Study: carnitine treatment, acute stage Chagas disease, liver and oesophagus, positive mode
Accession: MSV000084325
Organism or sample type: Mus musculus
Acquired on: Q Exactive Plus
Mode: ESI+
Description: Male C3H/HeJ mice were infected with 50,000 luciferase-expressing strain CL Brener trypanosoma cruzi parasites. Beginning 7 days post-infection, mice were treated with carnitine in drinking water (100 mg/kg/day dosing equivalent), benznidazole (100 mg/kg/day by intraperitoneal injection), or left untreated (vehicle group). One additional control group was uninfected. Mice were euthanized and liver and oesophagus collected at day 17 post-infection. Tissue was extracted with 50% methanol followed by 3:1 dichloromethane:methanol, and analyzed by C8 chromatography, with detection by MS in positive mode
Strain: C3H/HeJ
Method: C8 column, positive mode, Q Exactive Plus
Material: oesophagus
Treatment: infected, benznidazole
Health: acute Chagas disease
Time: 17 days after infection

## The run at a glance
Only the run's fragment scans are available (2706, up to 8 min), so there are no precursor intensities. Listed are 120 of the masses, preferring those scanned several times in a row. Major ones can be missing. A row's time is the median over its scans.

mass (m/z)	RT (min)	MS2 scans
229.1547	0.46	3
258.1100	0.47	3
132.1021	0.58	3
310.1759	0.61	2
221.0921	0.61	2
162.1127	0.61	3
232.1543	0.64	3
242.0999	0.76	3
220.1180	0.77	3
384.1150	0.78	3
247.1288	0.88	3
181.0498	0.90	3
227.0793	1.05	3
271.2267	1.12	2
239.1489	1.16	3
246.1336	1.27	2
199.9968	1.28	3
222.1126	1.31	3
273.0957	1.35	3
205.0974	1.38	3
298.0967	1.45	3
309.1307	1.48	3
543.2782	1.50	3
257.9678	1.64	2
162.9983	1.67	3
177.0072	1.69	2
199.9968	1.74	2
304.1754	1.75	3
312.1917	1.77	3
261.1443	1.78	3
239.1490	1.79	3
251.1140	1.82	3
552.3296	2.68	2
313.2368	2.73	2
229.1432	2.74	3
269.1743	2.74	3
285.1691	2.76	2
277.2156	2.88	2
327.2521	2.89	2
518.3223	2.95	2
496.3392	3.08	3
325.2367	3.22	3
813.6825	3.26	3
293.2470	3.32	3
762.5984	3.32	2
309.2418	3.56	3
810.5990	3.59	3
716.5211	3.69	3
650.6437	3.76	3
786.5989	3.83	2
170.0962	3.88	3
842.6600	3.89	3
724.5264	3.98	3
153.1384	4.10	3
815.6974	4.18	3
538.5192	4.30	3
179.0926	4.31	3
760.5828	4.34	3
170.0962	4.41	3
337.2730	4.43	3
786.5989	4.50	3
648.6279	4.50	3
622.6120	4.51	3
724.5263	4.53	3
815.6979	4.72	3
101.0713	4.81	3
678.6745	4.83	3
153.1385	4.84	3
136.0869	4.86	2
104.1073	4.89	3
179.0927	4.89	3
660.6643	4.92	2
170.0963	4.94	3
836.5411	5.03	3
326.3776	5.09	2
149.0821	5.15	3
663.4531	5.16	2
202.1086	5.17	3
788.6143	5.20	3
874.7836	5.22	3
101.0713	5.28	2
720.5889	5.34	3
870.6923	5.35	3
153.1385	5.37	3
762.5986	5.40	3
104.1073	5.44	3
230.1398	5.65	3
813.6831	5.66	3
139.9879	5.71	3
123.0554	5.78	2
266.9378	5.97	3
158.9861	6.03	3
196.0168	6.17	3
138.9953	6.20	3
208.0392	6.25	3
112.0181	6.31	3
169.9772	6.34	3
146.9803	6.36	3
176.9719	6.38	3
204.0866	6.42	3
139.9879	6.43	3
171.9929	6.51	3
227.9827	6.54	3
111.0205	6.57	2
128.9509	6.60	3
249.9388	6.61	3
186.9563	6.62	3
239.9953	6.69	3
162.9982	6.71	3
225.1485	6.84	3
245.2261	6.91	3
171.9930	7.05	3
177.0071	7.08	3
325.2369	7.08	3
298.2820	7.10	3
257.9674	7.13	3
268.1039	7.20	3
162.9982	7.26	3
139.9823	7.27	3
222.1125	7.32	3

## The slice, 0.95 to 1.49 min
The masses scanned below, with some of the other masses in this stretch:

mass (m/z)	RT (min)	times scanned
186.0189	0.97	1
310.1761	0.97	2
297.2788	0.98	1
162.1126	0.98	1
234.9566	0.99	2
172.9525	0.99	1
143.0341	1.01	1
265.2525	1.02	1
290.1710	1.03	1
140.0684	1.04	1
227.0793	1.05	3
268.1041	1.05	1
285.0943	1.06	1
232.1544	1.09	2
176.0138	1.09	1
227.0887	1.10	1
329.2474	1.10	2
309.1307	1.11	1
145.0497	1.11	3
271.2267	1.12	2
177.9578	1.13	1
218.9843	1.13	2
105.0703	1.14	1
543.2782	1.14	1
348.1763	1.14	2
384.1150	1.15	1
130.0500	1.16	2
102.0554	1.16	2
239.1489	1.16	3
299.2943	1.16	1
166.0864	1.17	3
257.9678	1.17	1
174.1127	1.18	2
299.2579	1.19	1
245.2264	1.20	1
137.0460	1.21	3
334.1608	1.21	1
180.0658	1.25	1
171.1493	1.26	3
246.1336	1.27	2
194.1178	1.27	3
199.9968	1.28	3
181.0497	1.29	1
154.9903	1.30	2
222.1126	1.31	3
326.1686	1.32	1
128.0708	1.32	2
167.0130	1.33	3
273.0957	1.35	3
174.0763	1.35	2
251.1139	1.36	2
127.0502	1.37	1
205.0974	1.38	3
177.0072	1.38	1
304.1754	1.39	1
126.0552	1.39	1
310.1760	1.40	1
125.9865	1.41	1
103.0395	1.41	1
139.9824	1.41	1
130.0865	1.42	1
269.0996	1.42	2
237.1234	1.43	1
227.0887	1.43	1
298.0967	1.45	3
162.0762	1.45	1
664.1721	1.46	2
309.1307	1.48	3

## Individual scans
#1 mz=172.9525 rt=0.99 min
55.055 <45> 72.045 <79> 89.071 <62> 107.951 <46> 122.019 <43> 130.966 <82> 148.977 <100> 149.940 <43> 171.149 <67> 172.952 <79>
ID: No annotation.

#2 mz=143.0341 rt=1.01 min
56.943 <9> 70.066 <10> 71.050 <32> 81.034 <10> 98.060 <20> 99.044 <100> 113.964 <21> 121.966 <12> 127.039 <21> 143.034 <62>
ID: Losses from the precursor: CO2 to 99.044. By mass alone: 127.039 C6H7O3+, 99.044 C5H7O2+, 81.034 C5H5O+, 71.050 C4H7O+.

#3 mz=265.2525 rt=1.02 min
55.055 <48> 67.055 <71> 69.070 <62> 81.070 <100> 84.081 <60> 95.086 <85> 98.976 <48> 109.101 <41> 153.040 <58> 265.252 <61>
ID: By mass alone: 109.101 C8H13+, 95.086 C7H11+, 81.070 C6H9+, 69.070 C5H9+, 67.055 C5H7+, 55.055 C4H7+.

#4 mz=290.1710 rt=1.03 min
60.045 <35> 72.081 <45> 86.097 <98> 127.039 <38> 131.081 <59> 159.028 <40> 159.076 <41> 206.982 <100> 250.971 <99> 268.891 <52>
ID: Ion C12H24N3O5+, likely [M+H]+ of C12H23N3O5; structure open. A better scan would help confirm this. Estimated probability 0.93.
Structure candidates for C12H23N3O5 [M+H]+, most likely first:
  Ser-Ala-Ile, CCC(C)C(NC(=O)C(C)NC(=O)C(N)CO)C(=O)O (27%)
  Ser-Ala-Leu, CC(C)CC(NC(=O)C(C)NC(=O)C(N)CO)C(=O)O (6%)
  other (67%)
Annotated peaks:
  159.076: C6H11N2O3+
  159.028: C4H5N3O4+•
  131.081: C5H11N2O2+
  127.039: C6H7O3+
  86.097: C5H12N+
  72.081: C4H10N+
  60.045: C2H6NO+

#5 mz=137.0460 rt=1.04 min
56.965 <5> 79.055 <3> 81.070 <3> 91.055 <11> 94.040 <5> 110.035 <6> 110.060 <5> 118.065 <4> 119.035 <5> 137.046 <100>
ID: Ion C5H5N4O+, likely [M+H]+ of C5H4N4O; structure open.

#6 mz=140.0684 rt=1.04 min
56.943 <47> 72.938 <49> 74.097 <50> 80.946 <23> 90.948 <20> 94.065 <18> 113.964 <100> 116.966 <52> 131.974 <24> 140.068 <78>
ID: Likely inorganic or metal-containing ion. A better scan would help confirm this. Estimated probability 0.78.

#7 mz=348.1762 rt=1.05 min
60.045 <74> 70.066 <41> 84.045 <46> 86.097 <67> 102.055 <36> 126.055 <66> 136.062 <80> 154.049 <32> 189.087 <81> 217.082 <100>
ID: [M+H]+ of C14H25N3O7; a weak lead is Ser-Glu-Ile, CCC(C)C(NC(=O)C(CCC(=O)O)NC(=O)C(N)CO)C(=O)O or something close to it. Estimated probability 0.51.
Structure candidates for C14H25N3O7 [M+H]+, most likely first:
  Ser-Glu-Ile, CCC(C)C(NC(=O)C(CCC(=O)O)NC(=O)C(N)CO)C(=O)O (12%)
  Ser-Glu-Leu, CC(C)CC(NC(=O)C(CCC(=O)O)NC(=O)C(N)CO)C(=O)O (12%)
  other (76%)
Annotated peaks:
  217.082: C8H13N2O5+
  189.087: C7H13N2O4+
  154.049: C7H8NO3+
  126.055: C6H8NO2+
  102.055: C4H8NO2+
  86.097: C5H12N+
  84.045: C4H6NO+
  70.066: C4H8N+
  60.045: C2H6NO+

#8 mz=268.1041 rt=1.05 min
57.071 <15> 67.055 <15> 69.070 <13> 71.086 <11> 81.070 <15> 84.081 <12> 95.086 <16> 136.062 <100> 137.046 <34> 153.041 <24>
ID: Best ion formula, uncertain: C10H14N5O4+. Estimated probability 0.84.
Structure candidates for C10H13N5O4 [M+H]+, most likely first:
  Adenosine, Nc1ncnc2c1ncn2C1OC(CO)C(O)C1O (26%)
  2-(hydroxymethyl)-5-(2-imino-1H-purin-9-yl)oxolane-3,4-diol, N=c1nc2c(c[nH]1)ncn2C1OC(CO)C(O)C1O (6%)
  2-(6-aminopurin-9-yl)oxane-3,4,5-triol, Nc1ncnc2c1ncn2C1OCC(O)C(O)C1O (3%)
  other (65%)
Annotated peaks:
  153.041: C5H5N4O2+
  137.046: C5H5N4O+
  136.062: C5H6N5+
  95.086: C7H11+
  84.081: C5H10N+
  81.070: C6H9+
  71.086: C5H11+
  69.070: C5H9+
  67.055: C5H7+
  57.071: C4H9+

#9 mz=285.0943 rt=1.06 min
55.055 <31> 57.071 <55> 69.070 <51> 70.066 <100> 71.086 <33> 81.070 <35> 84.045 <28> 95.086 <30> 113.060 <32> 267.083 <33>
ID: By mass alone: 113.060 C6H9O2+, 95.086 C7H11+, 84.045 C4H6NO+, 81.070 C6H9+, 71.086 C5H11+, 70.066 C4H8N+, 69.070 C5H9+, 57.071 C4H9+, 55.055 C4H7+.

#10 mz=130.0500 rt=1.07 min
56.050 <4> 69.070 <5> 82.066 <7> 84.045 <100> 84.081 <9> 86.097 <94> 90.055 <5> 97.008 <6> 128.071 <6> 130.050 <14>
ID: [M+H]+ of C5H7NO3; probably Pyroglutamic acid, O=C1CCC(C(=O)O)N1 or a near isomer. Estimated probability 0.77.
Structure candidates for C5H7NO3 [M+H]+, most likely first:
  Pyroglutamic acid, O=C1CCC(C(=O)O)N1 (39%)
  4-hydroxy-2,3-dihydro-1H-pyrrole-2-carboxylic acid, O=C(O)C1CC(O)=CN1 (3%)
  other (58%)
Annotated peaks:
  130.050: precursor
  84.045: C4H6NO+
  56.050: C3H6N+

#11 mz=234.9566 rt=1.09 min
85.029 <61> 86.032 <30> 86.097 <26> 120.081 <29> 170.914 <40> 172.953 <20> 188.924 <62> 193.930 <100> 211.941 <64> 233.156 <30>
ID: Likely inorganic or metal-containing ion. A better scan would help confirm this. Estimated probability 0.78.

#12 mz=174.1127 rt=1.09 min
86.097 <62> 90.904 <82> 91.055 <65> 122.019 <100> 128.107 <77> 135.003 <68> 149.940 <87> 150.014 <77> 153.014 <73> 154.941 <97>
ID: Best ion formula, uncertain: C8H16NO3+. Some main peaks are unassigned, so the spectrum may be mixed.

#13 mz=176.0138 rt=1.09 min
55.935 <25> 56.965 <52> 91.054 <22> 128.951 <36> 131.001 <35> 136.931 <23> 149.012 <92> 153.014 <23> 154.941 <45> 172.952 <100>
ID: Likely inorganic or metal-containing ion. A better scan would help confirm this. Estimated probability 0.70.

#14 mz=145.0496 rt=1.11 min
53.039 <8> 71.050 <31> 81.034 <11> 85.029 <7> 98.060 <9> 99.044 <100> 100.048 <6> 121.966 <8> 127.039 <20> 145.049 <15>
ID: Composition C6H9O4+; not identified further. Estimated probability 1.00.
Annotated peaks:
  145.049: precursor
  127.039: C6H7O3+
  99.044: C5H7O2+
  85.029: C4H5O2+
  81.034: C5H5O+
  71.050: C4H7O+
  53.039: C4H5+

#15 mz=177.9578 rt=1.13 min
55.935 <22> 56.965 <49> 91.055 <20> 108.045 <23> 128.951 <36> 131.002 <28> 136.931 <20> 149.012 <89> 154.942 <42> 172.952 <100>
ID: Likely metal adduct ion. Estimated probability 0.64.

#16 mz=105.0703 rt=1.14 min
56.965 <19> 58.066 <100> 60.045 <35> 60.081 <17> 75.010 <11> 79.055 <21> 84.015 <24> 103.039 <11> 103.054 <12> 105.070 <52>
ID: By mass alone: 103.054 C8H7+, 79.055 C6H7+.

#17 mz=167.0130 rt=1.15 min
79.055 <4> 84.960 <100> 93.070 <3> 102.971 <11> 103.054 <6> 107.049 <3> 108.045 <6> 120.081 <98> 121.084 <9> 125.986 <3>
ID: Probably not a sample metabolite as such: calcium adduct ion, CaC5H7N2O2+. A better scan would help confirm this. Estimated probability 0.82.

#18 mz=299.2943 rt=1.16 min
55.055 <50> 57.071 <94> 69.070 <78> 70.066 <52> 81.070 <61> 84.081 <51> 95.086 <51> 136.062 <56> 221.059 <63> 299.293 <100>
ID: By mass alone: 95.086 C7H11+, 84.081 C5H10N+, 81.070 C6H9+, 70.066 C4H8N+, 69.070 C5H9+, 57.071 C4H9+, 55.055 C4H7+.

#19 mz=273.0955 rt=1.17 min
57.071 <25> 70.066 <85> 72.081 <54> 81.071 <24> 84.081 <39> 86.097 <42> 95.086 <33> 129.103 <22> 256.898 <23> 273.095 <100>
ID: By mass alone: 95.086 C7H11+, 86.097 C5H12N+, 84.081 C5H10N+, 81.071 C6H9+, 72.081 C4H10N+, 70.066 C4H8N+, 57.071 C4H9+.

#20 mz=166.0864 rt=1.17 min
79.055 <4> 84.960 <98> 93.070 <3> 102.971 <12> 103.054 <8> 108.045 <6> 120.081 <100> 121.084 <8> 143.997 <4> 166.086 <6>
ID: Ion C9H12NO2+, likely [M+H]+ of C9H11NO2; structure open. Some main peaks are unassigned, so the spectrum may be mixed.

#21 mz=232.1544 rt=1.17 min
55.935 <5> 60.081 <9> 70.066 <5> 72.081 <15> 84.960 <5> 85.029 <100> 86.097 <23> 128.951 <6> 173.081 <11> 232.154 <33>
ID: [M+H]+ of CAR 4:0, C11H21NO4 (rule-based lipid annotation).
Annotated peaks:
  232.154: precursor
  173.081: C8H13O4+
  86.097: C5H12N+
  85.029: C4H5O2+
  72.081: C4H10N+
  70.066: C4H8N+
  60.081: C3H10N+

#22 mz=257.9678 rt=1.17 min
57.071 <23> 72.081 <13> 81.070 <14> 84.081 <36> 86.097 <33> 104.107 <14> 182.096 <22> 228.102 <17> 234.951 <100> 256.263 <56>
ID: Likely inorganic or metal-containing ion. A better scan would help confirm this. Estimated probability 0.77.

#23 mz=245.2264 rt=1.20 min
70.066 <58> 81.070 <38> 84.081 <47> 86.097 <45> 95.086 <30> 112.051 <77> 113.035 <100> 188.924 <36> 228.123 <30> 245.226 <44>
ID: By mass alone: 95.086 C7H11+, 81.070 C6H9+.

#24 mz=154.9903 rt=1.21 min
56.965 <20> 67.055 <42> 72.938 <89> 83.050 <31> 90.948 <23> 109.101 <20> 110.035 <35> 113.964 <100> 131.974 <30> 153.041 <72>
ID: Probably not a sample metabolite as such: iron adduct ion, FeC4H7N2O+. Estimated probability 0.94.

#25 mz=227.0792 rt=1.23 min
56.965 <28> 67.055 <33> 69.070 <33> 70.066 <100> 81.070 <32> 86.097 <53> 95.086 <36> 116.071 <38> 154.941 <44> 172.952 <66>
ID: By mass alone: 116.071 C5H10NO2+, 95.086 C7H11+, 86.097 C5H12N+, 81.070 C6H9+, 70.066 C4H8N+, 69.070 C5H9+, 67.055 C5H7+.

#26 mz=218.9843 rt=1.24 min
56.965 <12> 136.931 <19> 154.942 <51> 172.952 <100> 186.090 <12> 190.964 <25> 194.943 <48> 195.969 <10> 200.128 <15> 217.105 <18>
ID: Likely inorganic or metal-containing ion. A better scan would help confirm this. Estimated probability 0.78.

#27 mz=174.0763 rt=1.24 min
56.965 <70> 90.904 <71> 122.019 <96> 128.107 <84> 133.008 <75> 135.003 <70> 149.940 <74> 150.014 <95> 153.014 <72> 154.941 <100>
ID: Best ion formula, uncertain: C7H12NO4+. A better scan would help confirm this. Some main peaks are unassigned, so the spectrum may be mixed.

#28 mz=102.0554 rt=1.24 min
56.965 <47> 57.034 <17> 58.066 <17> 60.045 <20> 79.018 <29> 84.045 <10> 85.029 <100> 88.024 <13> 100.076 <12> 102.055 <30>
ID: Ion C4H8NO2+, likely [M+H]+ of C4H7NO2; structure open. Estimated probability 0.85.
Structure candidates for C4H7NO2 [M+H]+, most likely first:
  Acetoacetamide, CC(=O)CC(N)=O (21%)
  4-aminooxolan-2-one, NC1COC(=O)C1 (11%)
  Diacetamide, CC(=O)NC(C)=O (6%)
  5-aminooxolan-2-one, NC1CCC(=O)O1 (4%)
  other (58%)
Annotated peaks:
  102.055: precursor
  85.029: C4H5O2+
  84.045: C4H6NO+
  60.045: C2H6NO+
  58.066: C3H8N+
  57.034: C3H5O+

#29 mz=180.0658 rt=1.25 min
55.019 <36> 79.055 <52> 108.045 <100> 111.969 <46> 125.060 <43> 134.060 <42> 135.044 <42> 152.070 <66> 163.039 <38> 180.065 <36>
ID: Best ion formula, uncertain: C9H10NO3+. Estimated probability 0.89.
Structure candidates for C9H11NO4 [M+H-H2O]+, most likely first:
  dopa, NC(Cc1ccc(O)c(O)c1)C(=O)O (14%)
  other (86%)
Annotated peaks:
  180.065: precursor
  163.039: C9H7O3+
  152.070: C8H10NO2+
  135.044: C8H7O2+
  134.060: C8H8NO+
  125.060: C7H9O2+
  108.045: C6H6NO+
  79.055: C6H7+
  55.019: C3H3O+

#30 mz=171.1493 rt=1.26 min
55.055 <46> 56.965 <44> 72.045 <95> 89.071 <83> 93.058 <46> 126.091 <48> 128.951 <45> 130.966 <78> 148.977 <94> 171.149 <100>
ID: Best ion formula, uncertain: C9H19N2O+.

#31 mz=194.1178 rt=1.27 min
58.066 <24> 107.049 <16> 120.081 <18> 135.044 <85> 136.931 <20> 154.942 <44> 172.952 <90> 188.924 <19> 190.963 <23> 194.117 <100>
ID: Ion C11H16NO2+, likely [M+H]+ of C11H15NO2; structure open.

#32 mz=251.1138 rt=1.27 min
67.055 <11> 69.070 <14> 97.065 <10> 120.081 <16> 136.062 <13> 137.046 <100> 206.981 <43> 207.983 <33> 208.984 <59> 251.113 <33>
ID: Best ion formula, uncertain: C11H15N4O3+. A better scan would help confirm this.

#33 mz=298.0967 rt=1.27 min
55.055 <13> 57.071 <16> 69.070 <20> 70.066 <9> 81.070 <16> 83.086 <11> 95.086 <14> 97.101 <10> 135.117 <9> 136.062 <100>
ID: [M+H]+ of C11H15N5O3S, probably 5'-methylthioadenosine, CSCC1OC(n2cnc3c(N)ncnc32)C(O)C1O. Estimated probability 0.80. Likely class: 5'-deoxyribonucleosides.
Structure candidates for C11H15N5O3S [M+H]+, most likely first:
  5'-methylthioadenosine, CSCC1OC(n2cnc3c(N)ncnc32)C(O)C1O (80%)
  other (20%)
Annotated peaks:
  136.062: C5H6N5+ protonated adenine
  97.101: C7H13+
  95.086: C7H11+
  83.086: C6H11+
  81.070: C6H9+
  70.066: C4H8N+
  69.070: C5H9+
  57.071: C4H9+
  55.055: C4H7+

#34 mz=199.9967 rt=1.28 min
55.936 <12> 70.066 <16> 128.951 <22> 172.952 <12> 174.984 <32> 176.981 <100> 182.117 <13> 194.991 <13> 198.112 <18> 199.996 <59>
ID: Probably not a sample metabolite as such: iron adduct ion, FeC2H9N4O2Na+. Estimated probability 0.93.

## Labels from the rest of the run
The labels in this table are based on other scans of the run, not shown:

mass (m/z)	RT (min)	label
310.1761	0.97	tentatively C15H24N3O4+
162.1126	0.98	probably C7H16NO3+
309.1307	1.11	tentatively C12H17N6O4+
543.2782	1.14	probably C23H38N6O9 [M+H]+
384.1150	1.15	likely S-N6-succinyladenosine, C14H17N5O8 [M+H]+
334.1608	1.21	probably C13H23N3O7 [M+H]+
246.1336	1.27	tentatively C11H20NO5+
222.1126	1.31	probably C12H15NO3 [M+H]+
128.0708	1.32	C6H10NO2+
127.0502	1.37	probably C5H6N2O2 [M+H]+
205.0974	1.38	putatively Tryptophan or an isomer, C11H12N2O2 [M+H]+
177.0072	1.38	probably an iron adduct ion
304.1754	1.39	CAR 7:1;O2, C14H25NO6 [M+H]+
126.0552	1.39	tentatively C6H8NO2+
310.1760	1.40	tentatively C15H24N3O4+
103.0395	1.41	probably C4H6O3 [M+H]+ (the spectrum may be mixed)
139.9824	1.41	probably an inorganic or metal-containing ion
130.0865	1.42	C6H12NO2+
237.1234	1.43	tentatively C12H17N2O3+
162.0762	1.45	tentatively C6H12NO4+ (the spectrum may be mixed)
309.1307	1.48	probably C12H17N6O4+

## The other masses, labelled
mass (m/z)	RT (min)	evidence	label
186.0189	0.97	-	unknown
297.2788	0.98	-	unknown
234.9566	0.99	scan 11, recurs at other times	probably an inorganic or metal-containing ion (perhaps background, or a peak's tail)
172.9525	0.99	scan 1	unknown
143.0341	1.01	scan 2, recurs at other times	unknown (perhaps background, or a peak's tail)
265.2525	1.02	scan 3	unknown
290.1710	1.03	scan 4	probably C12H23N3O5 [M+H]+
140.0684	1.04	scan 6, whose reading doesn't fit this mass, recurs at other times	unknown (perhaps background, or a peak's tail)
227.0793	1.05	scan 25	unknown
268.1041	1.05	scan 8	tentatively C10H14N5O4+
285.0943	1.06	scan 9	unknown
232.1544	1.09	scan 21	CAR 4:0, C11H21NO4 [M+H]+
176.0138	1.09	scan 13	probably an inorganic or metal-containing ion
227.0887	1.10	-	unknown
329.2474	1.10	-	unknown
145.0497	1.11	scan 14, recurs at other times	C6H9O4+ (perhaps background, or a peak's tail)
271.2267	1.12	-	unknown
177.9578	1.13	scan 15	probably a metal adduct ion
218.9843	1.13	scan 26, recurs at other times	probably an inorganic or metal-containing ion (perhaps background, or a peak's tail)
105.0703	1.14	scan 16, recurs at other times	unknown (perhaps background, or a peak's tail)
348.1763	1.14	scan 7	tentatively Ser-Glu-Ile or an isomer, C14H25N3O7 [M+H]+
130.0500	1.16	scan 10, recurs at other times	likely Pyroglutamic acid or an isomer, C5H7NO3 [M+H]+ (perhaps background, or a peak's tail)
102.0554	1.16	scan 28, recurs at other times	probably C4H7NO2 [M+H]+ (perhaps background, or a peak's tail)
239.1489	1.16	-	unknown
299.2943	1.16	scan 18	unknown
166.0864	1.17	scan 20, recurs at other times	probably C9H11NO2 [M+H]+ (the spectrum may be mixed) (perhaps background, or a peak's tail)
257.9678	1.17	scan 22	probably an inorganic or metal-containing ion
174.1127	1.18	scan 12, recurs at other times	tentatively C8H16NO3+ (the spectrum may be mixed) (perhaps background, or a peak's tail)
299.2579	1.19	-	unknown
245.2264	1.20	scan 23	unknown
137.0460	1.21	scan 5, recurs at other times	probably C5H4N4O [M+H]+ (perhaps background, or a peak's tail)
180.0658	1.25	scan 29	tentatively C9H10NO3+
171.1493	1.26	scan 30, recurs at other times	tentatively C9H19N2O+ (perhaps background, or a peak's tail)
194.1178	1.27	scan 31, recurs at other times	probably C11H15NO2 [M+H]+ (perhaps background, or a peak's tail)
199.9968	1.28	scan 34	probably an iron adduct ion
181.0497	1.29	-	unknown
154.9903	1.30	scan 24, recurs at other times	probably an iron adduct ion (perhaps background, or a peak's tail)
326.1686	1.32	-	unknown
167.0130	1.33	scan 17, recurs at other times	probably a calcium adduct ion (perhaps background, or a peak's tail)
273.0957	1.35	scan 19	unknown
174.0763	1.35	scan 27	tentatively C7H12NO4+ (the spectrum may be mixed)
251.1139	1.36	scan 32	tentatively C11H15N4O3+
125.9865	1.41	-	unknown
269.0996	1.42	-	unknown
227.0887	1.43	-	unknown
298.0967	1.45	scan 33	likely 5'-methylthioadenosine, C11H15N5O3S [M+H]+
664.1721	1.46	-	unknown